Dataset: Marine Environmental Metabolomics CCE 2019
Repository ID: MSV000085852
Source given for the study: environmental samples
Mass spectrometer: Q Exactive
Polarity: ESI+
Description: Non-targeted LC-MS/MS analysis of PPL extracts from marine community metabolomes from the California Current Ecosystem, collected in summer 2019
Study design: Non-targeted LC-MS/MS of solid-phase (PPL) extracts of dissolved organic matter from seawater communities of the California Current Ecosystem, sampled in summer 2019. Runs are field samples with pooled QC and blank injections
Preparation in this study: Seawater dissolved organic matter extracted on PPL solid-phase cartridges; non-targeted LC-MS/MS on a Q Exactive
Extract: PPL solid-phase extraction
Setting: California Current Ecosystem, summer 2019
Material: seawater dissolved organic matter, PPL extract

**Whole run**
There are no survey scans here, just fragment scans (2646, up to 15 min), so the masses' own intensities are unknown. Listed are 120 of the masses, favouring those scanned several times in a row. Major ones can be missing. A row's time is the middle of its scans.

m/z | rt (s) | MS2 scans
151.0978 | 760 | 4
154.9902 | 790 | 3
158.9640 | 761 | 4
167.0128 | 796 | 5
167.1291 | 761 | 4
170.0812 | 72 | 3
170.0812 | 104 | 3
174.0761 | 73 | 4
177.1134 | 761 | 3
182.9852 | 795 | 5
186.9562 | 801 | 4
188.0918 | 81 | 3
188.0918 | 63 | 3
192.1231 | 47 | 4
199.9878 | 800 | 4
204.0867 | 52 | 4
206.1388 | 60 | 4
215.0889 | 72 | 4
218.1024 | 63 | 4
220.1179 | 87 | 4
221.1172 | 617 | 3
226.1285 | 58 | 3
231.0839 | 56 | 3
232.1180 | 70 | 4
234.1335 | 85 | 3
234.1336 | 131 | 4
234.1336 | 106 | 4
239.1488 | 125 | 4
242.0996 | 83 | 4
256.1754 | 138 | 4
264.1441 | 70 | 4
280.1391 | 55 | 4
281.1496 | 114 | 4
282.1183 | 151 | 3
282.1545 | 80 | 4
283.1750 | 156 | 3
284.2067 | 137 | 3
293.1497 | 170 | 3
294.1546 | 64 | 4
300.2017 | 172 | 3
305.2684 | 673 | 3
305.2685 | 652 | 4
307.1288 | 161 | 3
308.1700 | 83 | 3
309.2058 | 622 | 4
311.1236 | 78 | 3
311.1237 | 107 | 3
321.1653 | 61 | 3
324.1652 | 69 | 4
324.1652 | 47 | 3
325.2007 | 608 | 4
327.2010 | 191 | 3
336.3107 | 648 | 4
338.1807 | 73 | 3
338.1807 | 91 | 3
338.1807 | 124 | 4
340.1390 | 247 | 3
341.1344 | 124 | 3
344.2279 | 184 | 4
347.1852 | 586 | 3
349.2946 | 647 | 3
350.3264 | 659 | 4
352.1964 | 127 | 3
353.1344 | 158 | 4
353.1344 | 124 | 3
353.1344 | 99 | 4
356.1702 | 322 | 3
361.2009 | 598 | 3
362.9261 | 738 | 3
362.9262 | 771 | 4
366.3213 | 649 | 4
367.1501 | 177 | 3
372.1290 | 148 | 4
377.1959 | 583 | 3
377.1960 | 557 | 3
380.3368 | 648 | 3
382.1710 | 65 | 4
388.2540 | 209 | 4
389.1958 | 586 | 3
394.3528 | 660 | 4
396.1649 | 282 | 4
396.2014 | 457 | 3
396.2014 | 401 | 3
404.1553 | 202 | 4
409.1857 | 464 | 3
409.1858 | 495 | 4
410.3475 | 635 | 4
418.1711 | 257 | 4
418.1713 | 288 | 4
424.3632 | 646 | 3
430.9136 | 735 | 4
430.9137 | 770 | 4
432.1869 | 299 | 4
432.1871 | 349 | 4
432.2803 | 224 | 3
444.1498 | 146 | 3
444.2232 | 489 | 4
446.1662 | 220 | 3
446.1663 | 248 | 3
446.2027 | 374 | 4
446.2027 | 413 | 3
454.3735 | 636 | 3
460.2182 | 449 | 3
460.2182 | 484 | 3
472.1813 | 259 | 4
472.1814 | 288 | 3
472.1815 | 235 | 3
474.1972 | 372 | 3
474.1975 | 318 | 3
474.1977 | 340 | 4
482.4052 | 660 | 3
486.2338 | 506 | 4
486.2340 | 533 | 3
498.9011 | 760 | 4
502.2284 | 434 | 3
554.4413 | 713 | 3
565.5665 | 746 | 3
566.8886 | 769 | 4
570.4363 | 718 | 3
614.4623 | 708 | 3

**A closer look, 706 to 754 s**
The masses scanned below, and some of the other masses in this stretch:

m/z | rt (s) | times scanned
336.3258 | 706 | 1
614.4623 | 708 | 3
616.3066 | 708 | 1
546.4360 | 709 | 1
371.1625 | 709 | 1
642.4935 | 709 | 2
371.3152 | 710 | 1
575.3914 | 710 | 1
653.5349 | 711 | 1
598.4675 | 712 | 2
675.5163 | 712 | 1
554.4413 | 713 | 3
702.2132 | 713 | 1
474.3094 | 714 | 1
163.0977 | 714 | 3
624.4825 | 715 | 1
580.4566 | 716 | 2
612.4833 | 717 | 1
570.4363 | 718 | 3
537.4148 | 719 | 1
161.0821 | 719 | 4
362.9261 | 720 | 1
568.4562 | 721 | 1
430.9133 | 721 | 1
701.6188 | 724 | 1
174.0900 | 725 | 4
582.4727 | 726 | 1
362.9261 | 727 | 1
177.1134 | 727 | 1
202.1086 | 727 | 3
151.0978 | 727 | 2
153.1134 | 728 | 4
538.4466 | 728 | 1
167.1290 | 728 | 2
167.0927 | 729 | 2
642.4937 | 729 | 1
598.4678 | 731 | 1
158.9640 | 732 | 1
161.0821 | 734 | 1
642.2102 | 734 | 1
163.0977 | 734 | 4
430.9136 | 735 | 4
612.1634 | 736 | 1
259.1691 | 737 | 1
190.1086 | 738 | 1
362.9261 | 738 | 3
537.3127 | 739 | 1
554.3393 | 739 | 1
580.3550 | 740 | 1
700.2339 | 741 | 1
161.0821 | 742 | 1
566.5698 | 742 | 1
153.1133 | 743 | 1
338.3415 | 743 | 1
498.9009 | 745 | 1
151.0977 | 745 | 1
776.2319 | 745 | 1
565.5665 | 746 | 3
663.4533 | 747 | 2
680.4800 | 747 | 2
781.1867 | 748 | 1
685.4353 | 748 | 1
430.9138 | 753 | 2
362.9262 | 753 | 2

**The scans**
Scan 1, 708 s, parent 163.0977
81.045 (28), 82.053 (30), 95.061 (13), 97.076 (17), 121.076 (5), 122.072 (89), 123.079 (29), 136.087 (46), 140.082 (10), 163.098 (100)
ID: Ion formula C8H11N4+; adduct and structure open.
Annotated peaks: 163.098: C8H11N4+ precursor; 136.087: C7H10N3+ (HCN lost); 123.079: C6H9N3+•; 122.072: C6H8N3+ (C2H3N lost); 121.076: C7H9N2+ (CH2N2 lost); 97.076: C5H9N2+ (C3H2N2 lost); 95.061: C5H7N2+ (C3H4N2 lost); 81.045: C4H5N2+ (C4H6N2 lost)

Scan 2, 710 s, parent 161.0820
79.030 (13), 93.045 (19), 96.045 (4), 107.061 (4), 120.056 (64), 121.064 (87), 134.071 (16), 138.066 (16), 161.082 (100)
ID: Ion formula C8H9N4+; adduct and structure open.
Annotated peaks: 161.082: C8H9N4+ precursor; 134.071: C7H8N3+ (HCN lost); 121.064: C6H7N3+•; 120.056: C6H6N3+ (C2H3N lost); 107.061: C6H7N2+ (C2H2N2 lost); 93.045: C5H5N2+ (C3H4N2 lost); 79.030: C4H3N2+ (C4H6N2 lost)

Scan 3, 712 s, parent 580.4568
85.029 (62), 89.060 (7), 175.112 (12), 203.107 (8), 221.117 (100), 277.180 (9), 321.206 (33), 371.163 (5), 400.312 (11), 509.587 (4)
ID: Best ion formula, uncertain: C34H62NO6+. Another ion of the same compound would help confirm this.
Annotated peaks: 321.206: C19H29O4+; 277.180: C17H25O3+; 221.117: C13H17O3+; 203.107: C13H15O2+; 175.112: C12H15O+; 85.029: C4H5O2+

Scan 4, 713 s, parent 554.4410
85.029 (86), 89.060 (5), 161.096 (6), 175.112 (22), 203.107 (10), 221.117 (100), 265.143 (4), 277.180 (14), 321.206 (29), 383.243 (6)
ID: C32H60NO6+; most likely C32H56O6 as [M+NH4]+. No structure assigned.
Annotated peaks: 383.243: C21H35O6+; 277.180: C17H25O3+; 265.143: C15H21O4+; 221.117: C13H17O3+; 203.107: C13H15O2+; 175.112: C12H15O+; 161.096: C11H13O+; 85.029: C4H5O2+

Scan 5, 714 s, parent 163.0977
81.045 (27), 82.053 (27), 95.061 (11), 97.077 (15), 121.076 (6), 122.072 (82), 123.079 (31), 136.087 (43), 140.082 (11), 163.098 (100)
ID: Ion formula C8H11N4+; adduct and structure open.
Annotated peaks: 163.098: C8H11N4+ precursor; 136.087: C7H10N3+ (HCN lost); 123.079: C6H9N3+•; 122.072: C6H8N3+ (C2H3N lost); 121.076: C7H9N2+ (CH2N2 lost); 97.077: C5H9N2+ (C3H2N2 lost); 95.061: C5H7N2+ (C3H4N2 lost); 81.045: C4H5N2+ (C4H6N2 lost)

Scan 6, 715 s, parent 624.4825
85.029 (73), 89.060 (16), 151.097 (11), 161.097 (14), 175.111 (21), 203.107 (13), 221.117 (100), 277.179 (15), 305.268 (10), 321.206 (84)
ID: Best ion formula, uncertain: C36H66NO7+. Another ion of the same compound would help confirm this.
Annotated peaks: 321.206: C19H29O4+; 305.268: C17H37O4+; 221.117: C13H17O3+; 203.107: C13H15O2+; 161.097: C11H13O+; 151.097: C6H15O4+; 85.029: C4H5O2+

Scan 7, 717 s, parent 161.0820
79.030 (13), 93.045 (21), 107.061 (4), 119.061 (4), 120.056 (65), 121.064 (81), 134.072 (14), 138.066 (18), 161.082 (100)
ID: Ion formula C8H9N4+; adduct and structure open.
Annotated peaks: 161.082: C8H9N4+ precursor; 134.072: C7H8N3+ (HCN lost); 121.064: C6H7N3+•; 120.056: C6H6N3+ (C2H3N lost); 119.061: C7H7N2+ (CH2N2 lost); 107.061: C6H7N2+ (C2H2N2 lost); 93.045: C5H5N2+ (C3H4N2 lost); 79.030: C4H3N2+ (C4H6N2 lost)

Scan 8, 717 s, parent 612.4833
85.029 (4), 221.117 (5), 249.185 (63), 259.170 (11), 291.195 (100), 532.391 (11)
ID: C35H66NO7+; most likely C35H62O7 as [M+NH4]+. No structure assigned. A better scan would help confirm this.
Annotated peaks: 291.195: C18H27O3+; 259.170: C17H23O2+; 249.185: C16H25O2+; 85.029: C4H5O2+

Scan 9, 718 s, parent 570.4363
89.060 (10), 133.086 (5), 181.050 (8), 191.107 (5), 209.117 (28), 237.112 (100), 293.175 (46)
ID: Best ion formula, uncertain: C32H60NO7+. Another ion of the same compound would help confirm this.
Annotated peaks: 293.175: C17H25O4+; 237.112: C13H17O4+; 209.117: C12H17O3+; 191.107: C12H15O2+; 181.050: C9H9O4+

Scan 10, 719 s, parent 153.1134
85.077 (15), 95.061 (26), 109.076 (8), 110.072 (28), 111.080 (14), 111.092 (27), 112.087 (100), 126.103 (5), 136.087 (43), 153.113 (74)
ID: Ion formula C7H13N4+; adduct and structure open.
Annotated peaks: 153.113: C7H13N4+ precursor; 136.087: C7H10N3+ (NH3 lost); 126.103: C6H12N3+ (HCN lost); 112.087: C5H10N3+ (C2H3N lost); 111.092: C6H11N2+ (CH2N2 lost); 110.072: C5H8N3+ (C2H5N lost); 109.076: C6H9N2+ (CH4N2 lost); 95.061: C5H7N2+ (C2H6N2 lost); 85.077: C4H9N2+ (C3H4N2 lost)

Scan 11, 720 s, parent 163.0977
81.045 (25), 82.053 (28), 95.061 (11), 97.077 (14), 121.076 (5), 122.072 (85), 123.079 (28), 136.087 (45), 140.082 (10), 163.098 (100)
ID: Ion formula C8H11N4+; adduct and structure open.
Annotated peaks: 163.098: C8H11N4+ precursor; 136.087: C7H10N3+ (HCN lost); 123.079: C6H9N3+•; 122.072: C6H8N3+ (C2H3N lost); 121.076: C7H9N2+ (CH2N2 lost); 97.077: C5H9N2+ (C3H2N2 lost); 95.061: C5H7N2+ (C3H4N2 lost); 81.045: C4H5N2+ (C4H6N2 lost)

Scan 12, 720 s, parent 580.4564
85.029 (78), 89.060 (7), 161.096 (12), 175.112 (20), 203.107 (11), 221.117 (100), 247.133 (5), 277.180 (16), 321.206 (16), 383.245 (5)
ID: Best ion formula, uncertain: C34H62NO6+. Another ion of the same compound would help confirm this.
Annotated peaks: 383.245: C21H35O6+; 321.206: C19H29O4+; 277.180: C17H25O3+; 247.133: C15H19O3+; 221.117: C13H17O3+; 203.107: C13H15O2+; 175.112: C12H15O+; 161.096: C11H13O+; 85.029: C4H5O2+

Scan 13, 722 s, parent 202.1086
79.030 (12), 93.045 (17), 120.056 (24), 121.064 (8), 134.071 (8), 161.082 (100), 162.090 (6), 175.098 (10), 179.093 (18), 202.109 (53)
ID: Ion formula C10H12N5+; adduct and structure open.
Annotated peaks: 202.109: C10H12N5+ precursor; 175.098: C9H11N4+ (HCN lost); 161.082: C8H9N4+ (C2H3N lost); 134.071: C7H8N3+ (C3H4N2 lost); 120.056: C6H6N3+ (C4H6N2 lost); 93.045: C5H5N2+; 79.030: C4H3N2+

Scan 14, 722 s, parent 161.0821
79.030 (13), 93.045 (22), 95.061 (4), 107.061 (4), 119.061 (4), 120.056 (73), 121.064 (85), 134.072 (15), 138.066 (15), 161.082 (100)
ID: Ion formula C8H9N4+; adduct and structure open.
Annotated peaks: 161.082: C8H9N4+ precursor; 134.072: C7H8N3+ (HCN lost); 121.064: C6H7N3+•; 120.056: C6H6N3+ (C2H3N lost); 119.061: C7H7N2+ (CH2N2 lost); 107.061: C6H7N2+ (C2H2N2 lost); 95.061: C5H7N2+ (C3H2N2 lost); 93.045: C5H5N2+ (C3H4N2 lost); 79.030: C4H3N2+ (C4H6N2 lost)

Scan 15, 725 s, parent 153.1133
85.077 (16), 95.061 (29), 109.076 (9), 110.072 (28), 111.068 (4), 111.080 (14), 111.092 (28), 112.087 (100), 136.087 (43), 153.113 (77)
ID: Ion formula C7H13N4+; adduct and structure open.
Annotated peaks: 153.113: C7H13N4+ precursor; 136.087: C7H10N3+ (NH3 lost); 112.087: C5H10N3+ (C2H3N lost); 111.092: C6H11N2+ (CH2N2 lost); 111.068: C4H7N4+ (C3H6 lost); 110.072: C5H8N3+ (C2H5N lost); 109.076: C6H9N2+ (CH4N2 lost); 95.061: C5H7N2+ (C2H6N2 lost); 85.077: C4H9N2+ (C3H4N2 lost)

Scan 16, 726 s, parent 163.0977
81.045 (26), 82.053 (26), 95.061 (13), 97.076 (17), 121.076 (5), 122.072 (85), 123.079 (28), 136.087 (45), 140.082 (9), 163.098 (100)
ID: Ion formula C8H11N4+; adduct and structure open.
Annotated peaks: 163.098: C8H11N4+ precursor; 136.087: C7H10N3+ (HCN lost); 123.079: C6H9N3+•; 122.072: C6H8N3+ (C2H3N lost); 121.076: C7H9N2+ (CH2N2 lost); 97.076: C5H9N2+ (C3H2N2 lost); 95.061: C5H7N2+ (C3H4N2 lost); 81.045: C4H5N2+ (C4H6N2 lost)

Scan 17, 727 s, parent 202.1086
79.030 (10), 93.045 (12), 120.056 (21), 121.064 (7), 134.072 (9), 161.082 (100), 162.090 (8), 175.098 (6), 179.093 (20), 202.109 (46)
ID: Ion formula C10H12N5+; adduct and structure open.
Annotated peaks: 202.109: C10H12N5+ precursor; 175.098: C9H11N4+ (HCN lost); 161.082: C8H9N4+ (C2H3N lost); 134.072: C7H8N3+ (C3H4N2 lost); 120.056: C6H6N3+ (C4H6N2 lost); 93.045: C5H5N2+; 79.030: C4H3N2+

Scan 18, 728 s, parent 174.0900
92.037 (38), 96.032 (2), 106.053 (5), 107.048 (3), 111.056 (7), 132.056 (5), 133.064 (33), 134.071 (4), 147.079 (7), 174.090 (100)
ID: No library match. Formula: undetermined. Neutral losses: HCN to 147.079. By mass alone: 134.071 C7H8N3+, 132.056 C7H6N3+.

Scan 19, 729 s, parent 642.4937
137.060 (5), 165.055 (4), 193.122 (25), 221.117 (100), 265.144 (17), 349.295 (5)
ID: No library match. Formula candidates: C36H68NO8+, score 0.83. Under C36H68NO8+: assigned ions: 349.295 C19H41O5+, 265.144 C15H21O4+, 221.117 C13H17O3+, 193.122 C12H17O2+, 165.055 C9H9O3+, 137.060 C8H9O2+.

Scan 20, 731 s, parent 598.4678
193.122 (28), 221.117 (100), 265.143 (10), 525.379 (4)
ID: Best ion formula, uncertain: C34H64NO7+.
Annotated peaks: 525.379: C30H53O7+ (C4H11N lost); 265.143: C15H21O4+; 221.117: C13H17O3+; 193.122: C12H17O2+

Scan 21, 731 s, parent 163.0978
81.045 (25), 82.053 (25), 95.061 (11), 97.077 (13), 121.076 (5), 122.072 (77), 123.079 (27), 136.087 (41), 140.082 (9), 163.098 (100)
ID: Ion formula C8H11N4+; adduct and structure open.
Annotated peaks: 163.098: C8H11N4+ precursor; 136.087: C7H10N3+ (HCN lost); 123.079: C6H9N3+•; 122.072: C6H8N3+ (C2H3N lost); 121.076: C7H9N2+ (CH2N2 lost); 97.077: C5H9N2+ (C3H2N2 lost); 95.061: C5H7N2+ (C3H4N2 lost); 81.045: C4H5N2+ (C4H6N2 lost)

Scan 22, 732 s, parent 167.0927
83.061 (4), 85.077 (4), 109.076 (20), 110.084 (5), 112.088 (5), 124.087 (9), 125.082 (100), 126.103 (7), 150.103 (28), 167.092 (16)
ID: C7H11N4O+; most likely C7H10N4O as [M+H]+. No structure assigned. Class: Organonitrogen compounds.
Candidates for C7H10N4O [M+H]+, with the chance of each: 0.09 CC(=O)Nc1nc(C)nc(C)n1 (in silico); 0.05 CC(=O)Nc1nnc(C)c(C)n1 (in silico); 0.04 N-(4-amino-2-methylpyrimidin-5-yl)acetamide, CC(=O)Nc1cnc(C)nc1N; 0.82 other
Annotated peaks: 167.092: C7H11N4O+ precursor; 125.082: C5H9N4+ (C2H2O lost); 124.087: C6H10N3+ (HNCO lost); 112.088: C5H10N3+ (C2HNO lost); 109.076: C6H9N2+ (CH2N2O lost); 85.077: C4H9N2+ (C3H2N2O lost); 83.061: C4H7N2+ (C3H4N2O lost)

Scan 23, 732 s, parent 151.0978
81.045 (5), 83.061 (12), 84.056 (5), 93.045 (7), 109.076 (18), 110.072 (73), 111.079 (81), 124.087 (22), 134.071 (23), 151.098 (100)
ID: Ion formula C7H11N4+; adduct and structure open.
Annotated peaks: 151.098: C7H11N4+ precursor; 134.071: C7H8N3+ (NH3 lost); 124.087: C6H10N3+ (HCN lost); 110.072: C5H8N3+ (C2H3N lost); 109.076: C6H9N2+ (CH2N2 lost); 93.045: C5H5N2+ (C2H6N2 lost); 84.056: C3H6N3+ (C4H5N lost); 83.061: C4H7N2+ (C3H4N2 lost); 81.045: C4H5N2+ (C3H6N2 lost)

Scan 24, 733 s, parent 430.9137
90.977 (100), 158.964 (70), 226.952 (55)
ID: Reads as salt cluster ion.

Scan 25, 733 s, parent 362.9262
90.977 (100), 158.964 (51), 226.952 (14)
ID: Reads as salt cluster ion.

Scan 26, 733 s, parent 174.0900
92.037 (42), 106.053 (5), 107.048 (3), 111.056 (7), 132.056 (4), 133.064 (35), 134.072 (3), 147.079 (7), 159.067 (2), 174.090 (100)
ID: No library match. Formula: undetermined. Neutral losses: HCN to 147.079. By mass alone: 134.072 C7H8N3+, 132.056 C7H6N3+.

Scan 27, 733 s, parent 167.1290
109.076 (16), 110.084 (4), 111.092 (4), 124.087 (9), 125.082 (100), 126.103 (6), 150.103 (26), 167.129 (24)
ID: C8H15N4+; most likely C8H14N4 as [M+H]+. No structure assigned.
Annotated peaks: 167.129: C8H15N4+ precursor; 150.103: C8H12N3+ (NH3 lost); 126.103: C6H12N3+ (C2H3N lost); 125.082: C5H9N4+ (C3H6 lost); 124.087: C6H10N3+ (C2H5N lost); 111.092: C6H11N2+ (C2H4N2 lost); 109.076: C6H9N2+ (C2H6N2 lost)

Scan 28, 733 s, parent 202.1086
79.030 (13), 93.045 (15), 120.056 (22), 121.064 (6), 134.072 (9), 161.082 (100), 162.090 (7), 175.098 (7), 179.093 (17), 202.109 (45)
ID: Ion formula C10H12N5+; adduct and structure open.
Annotated peaks: 202.109: C10H12N5+ precursor; 175.098: C9H11N4+ (HCN lost); 161.082: C8H9N4+ (C2H3N lost); 134.072: C7H8N3+ (C3H4N2 lost); 120.056: C6H6N3+ (C4H6N2 lost); 93.045: C5H5N2+; 79.030: C4H3N2+

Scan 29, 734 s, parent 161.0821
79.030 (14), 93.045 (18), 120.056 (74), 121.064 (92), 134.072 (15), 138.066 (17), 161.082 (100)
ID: Ion formula C8H9N4+; adduct and structure open.
Annotated peaks: 161.082: C8H9N4+ precursor; 134.072: C7H8N3+ (HCN lost); 121.064: C6H7N3+•; 120.056: C6H6N3+ (C2H3N lost); 93.045: C5H5N2+ (C3H4N2 lost); 79.030: C4H3N2+ (C4H6N2 lost)

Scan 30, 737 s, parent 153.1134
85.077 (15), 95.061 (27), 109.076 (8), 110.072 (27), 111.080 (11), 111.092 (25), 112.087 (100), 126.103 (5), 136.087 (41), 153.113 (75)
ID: Ion formula C7H13N4+; adduct and structure open.
Annotated peaks: 153.113: C7H13N4+ precursor; 136.087: C7H10N3+ (NH3 lost); 126.103: C6H12N3+ (HCN lost); 112.087: C5H10N3+ (C2H3N lost); 111.092: C6H11N2+ (CH2N2 lost); 110.072: C5H8N3+ (C2H5N lost); 109.076: C6H9N2+ (CH4N2 lost); 95.061: C5H7N2+ (C2H6N2 lost); 85.077: C4H9N2+ (C3H4N2 lost)

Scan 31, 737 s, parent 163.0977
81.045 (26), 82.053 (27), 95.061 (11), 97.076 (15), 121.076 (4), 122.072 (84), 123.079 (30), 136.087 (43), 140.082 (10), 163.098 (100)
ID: Ion formula C8H11N4+; adduct and structure open.
Annotated peaks: 163.098: C8H11N4+ precursor; 136.087: C7H10N3+ (HCN lost); 123.079: C6H9N3+•; 122.072: C6H8N3+ (C2H3N lost); 121.076: C7H9N2+ (CH2N2 lost); 97.076: C5H9N2+ (C3H2N2 lost); 95.061: C5H7N2+ (C3H4N2 lost); 81.045: C4H5N2+ (C4H6N2 lost)

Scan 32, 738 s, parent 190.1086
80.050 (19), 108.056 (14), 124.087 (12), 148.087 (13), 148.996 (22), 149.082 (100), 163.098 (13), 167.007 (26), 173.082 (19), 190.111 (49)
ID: Ion formula C9H12N5+; adduct and structure open.
Annotated peaks: 190.111: C9H12N5+ precursor; 173.082: C9H9N4+ (NH3 lost); 163.098: C8H11N4+ (HCN lost); 149.082: C7H9N4+ (C2H3N lost); 148.087: C8H10N3+ (CH2N2 lost); 124.087: C6H10N3+ (C3H2N2 lost); 108.056: C5H6N3+ (C4H6N2 lost); 80.050: C5H6N+

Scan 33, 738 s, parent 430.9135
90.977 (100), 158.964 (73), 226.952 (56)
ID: Reads as salt cluster ion.

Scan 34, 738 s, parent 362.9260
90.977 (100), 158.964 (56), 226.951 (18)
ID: Reads as salt cluster ion.

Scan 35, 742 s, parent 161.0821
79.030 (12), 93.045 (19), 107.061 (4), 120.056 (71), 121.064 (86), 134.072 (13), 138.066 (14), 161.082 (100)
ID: Ion formula C8H9N4+; adduct and structure open.
Annotated peaks: 161.082: C8H9N4+ precursor; 134.072: C7H8N3+ (HCN lost); 121.064: C6H7N3+•; 120.056: C6H6N3+ (C2H3N lost); 107.061: C6H7N2+ (C2H2N2 lost); 93.045: C5H5N2+ (C3H4N2 lost); 79.030: C4H3N2+ (C4H6N2 lost)

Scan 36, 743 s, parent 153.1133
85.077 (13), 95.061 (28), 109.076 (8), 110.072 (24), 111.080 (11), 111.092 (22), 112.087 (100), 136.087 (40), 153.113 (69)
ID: Ion formula C7H13N4+; adduct and structure open.
Annotated peaks: 153.113: C7H13N4+ precursor; 136.087: C7H10N3+ (NH3 lost); 112.087: C5H10N3+ (C2H3N lost); 111.092: C6H11N2+ (CH2N2 lost); 110.072: C5H8N3+ (C2H5N lost); 109.076: C6H9N2+ (CH4N2 lost); 95.061: C5H7N2+ (C2H6N2 lost); 85.077: C4H9N2+ (C3H4N2 lost)

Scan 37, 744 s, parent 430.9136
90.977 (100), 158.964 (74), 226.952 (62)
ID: Reads as salt cluster ion.

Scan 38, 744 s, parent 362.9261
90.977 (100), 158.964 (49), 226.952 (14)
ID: Reads as salt cluster ion.

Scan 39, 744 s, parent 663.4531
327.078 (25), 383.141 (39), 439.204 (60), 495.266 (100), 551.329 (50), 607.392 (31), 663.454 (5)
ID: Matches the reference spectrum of Tris(2,4-di-tert-butylphenyl)phosphate. Formula C42H63O4P, ion [M+H]+, structure CC(C)(C)c1ccc(OP(=O)(Oc2ccc(C(C)(C)C)cc2C(C)(C)C)Oc2ccc(C(C)(C)C)cc2C(C)(C)C)c(C(C)(C)C)c1. Class: Organic acids and derivatives > Organic phosphoric acids and derivatives.
Annotated peaks: 663.454: C42H64O4P+ precursor; 607.392: C38H56O4P+ (C4H8 lost); 551.329: C34H48O4P+; 495.266: C30H40O4P+; 439.204: C26H32O4P+; 383.141: C22H24O4P+

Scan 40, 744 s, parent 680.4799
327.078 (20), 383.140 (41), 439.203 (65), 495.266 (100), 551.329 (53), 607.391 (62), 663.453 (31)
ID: Comes out with scan 39, and the two masses fit one molecule, C42H63O4P, as [M+H]+ there and [M+NH4]+ here. Likely Tris(2,4-di-tert-butylphenyl)phosphate, CC(C)(C)c1ccc(OP(=O)(Oc2ccc(C(C)(C)C)cc2C(C)(C)C)Oc2ccc(C(C)(C)C)cc2C(C)(C)C)c(C(C)(C)C)c1 (C42H63O4P, [M+NH4]+). Class: Organic phosphoric acids and derivatives.
Candidates for C42H63O4P [M+NH4]+, with the chance of each: 0.84 Tris(2,4-di-tert-butylphenyl)phosphate, CC(C)(C)c1ccc(OP(=O)(Oc2ccc(C(C)(C)C)cc2C(C)(C)C)Oc2ccc(C(C)(C)C)cc2C(C)(C)C)c(C(C)(C)C)c1; 0.16 other
Annotated peaks: 607.391: C38H56O4P+ (C4H11N lost); 551.329: C34H48O4P+; 495.266: C30H40O4P+; 439.203: C26H32O4P+; 383.140: C22H24O4P+; 327.078: C18H16O4P+

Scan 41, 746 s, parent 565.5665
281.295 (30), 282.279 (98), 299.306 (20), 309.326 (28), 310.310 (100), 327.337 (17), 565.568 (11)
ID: Likely N-[2-(hexadecanoylamino)ethyl]octadecanamide, CCCCCCCCCCCCCCCCCC(=O)NCCNC(=O)CCCCCCCCCCCCCCC or a close isomer (C36H72N2O2, [M+H]+). Class: Fatty Acyls.
Annotated peaks: 565.568: C36H73N2O2+ precursor; 327.337: C20H43N2O+; 310.310: C20H40NO+; 309.326: C20H41N2+; 299.306: C18H39N2O+; 282.279: C18H36NO+; 281.295: C18H37N2+

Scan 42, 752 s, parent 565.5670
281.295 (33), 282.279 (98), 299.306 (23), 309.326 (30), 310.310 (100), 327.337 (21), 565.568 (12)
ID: Likely N-[2-(hexadecanoylamino)ethyl]octadecanamide, CCCCCCCCCCCCCCCCCC(=O)NCCNC(=O)CCCCCCCCCCCCCCC or a close isomer (C36H72N2O2, [M+H]+). Class: Fatty Acyls.
Annotated peaks: 565.568: C36H73N2O2+ precursor; 327.337: C20H43N2O+; 310.310: C20H40NO+; 309.326: C20H41N2+; 299.306: C18H39N2O+; 282.279: C18H36NO+; 281.295: C18H37N2+

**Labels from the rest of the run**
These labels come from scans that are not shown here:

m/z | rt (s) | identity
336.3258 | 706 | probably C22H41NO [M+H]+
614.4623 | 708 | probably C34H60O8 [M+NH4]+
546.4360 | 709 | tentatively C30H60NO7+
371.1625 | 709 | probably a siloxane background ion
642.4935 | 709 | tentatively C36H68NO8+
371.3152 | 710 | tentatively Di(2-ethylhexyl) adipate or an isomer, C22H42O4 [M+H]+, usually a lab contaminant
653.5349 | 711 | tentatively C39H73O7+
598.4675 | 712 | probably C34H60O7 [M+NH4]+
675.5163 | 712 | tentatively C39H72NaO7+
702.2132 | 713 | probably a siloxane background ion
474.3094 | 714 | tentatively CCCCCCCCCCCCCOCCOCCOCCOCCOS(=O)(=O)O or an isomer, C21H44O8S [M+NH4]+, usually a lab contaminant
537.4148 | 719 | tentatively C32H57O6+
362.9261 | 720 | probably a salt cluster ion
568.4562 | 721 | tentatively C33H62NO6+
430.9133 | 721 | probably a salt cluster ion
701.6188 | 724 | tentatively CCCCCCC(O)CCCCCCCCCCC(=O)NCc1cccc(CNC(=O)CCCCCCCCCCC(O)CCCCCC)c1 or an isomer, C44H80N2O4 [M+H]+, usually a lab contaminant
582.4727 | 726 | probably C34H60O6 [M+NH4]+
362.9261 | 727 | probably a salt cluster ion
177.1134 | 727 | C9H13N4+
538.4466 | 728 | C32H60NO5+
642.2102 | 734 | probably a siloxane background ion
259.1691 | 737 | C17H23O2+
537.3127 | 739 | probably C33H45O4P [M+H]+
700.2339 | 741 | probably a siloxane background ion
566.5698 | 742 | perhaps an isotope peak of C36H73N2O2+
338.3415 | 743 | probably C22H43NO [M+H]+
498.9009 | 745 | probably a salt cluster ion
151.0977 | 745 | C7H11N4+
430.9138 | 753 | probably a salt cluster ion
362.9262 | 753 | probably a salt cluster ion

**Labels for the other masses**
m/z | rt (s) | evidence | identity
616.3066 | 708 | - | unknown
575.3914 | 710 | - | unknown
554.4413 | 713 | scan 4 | probably C32H56O6 [M+NH4]+
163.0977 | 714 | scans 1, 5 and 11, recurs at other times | C8H11N4+ (perhaps background, or a peak's tail)
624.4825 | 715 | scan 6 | tentatively C36H66NO7+
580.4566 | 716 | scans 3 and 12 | tentatively C34H62NO6+
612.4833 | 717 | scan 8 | probably C35H62O7 [M+NH4]+
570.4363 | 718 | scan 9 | tentatively C32H60NO7+
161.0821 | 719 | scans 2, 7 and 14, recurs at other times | C8H9N4+ (perhaps background, or a peak's tail)
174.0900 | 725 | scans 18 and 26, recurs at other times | unknown (perhaps background, or a peak's tail)
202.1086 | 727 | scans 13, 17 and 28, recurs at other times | C10H12N5+ (perhaps background, or a peak's tail)
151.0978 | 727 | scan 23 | C7H11N4+
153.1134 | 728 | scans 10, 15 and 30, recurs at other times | C7H13N4+ (perhaps background, or a peak's tail)
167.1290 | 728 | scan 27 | probably C8H14N4 [M+H]+
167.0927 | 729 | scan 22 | probably C7H10N4O [M+H]+
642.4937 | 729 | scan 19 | unknown
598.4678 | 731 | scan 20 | tentatively C34H64NO7+
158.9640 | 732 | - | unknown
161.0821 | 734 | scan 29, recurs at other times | C8H9N4+ (perhaps background, or a peak's tail)
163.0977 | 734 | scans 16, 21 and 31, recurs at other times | C8H11N4+ (perhaps background, or a peak's tail)
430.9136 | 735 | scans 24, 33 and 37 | probably a salt cluster ion
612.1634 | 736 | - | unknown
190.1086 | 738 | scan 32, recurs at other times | C9H12N5+ (perhaps background, or a peak's tail)
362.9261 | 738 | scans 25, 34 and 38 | probably a salt cluster ion
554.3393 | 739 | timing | probably [M+NH4]+ of the molecule that gives 537.3127 (C33H45O4P)
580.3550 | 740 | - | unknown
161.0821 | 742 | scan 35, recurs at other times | C8H9N4+ (perhaps background, or a peak's tail)
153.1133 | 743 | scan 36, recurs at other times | C7H13N4+ (perhaps background, or a peak's tail)
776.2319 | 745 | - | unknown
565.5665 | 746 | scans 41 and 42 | likely N-[2-(hexadecanoylamino)ethyl]octadecanamide or an isomer, C36H72N2O2 [M+H]+, usually a lab contaminant
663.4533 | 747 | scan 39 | putatively Tris(2,4-di-tert-butylphenyl)phosphate, C42H63O4P [M+H]+, usually a lab contaminant
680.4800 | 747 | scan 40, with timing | probably [M+NH4]+ of the molecule that gives 663.4533 (putatively Tris(2,4-di-tert-butylphenyl)phosphate), usually a lab contaminant
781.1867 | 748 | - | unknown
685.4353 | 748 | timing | probably [M+Na]+ of the molecule that gives 663.4533 (putatively Tris(2,4-di-tert-butylphenyl)phosphate), usually a lab contaminant

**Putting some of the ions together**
- At 739 s, 2 masses probably come from one molecule, C33H45O4P: 537.3127 [M+H]+ and 554.3393 [M+NH4]+.
- At 747 s, 3 masses probably come from one molecule, putatively Tris(2,4-di-tert-butylphenyl)phosphate (C42H63O4P), usually a lab contaminant: 663.4533 [M+H]+, 685.4353 [M+Na]+ and 680.4800 [M+NH4]+.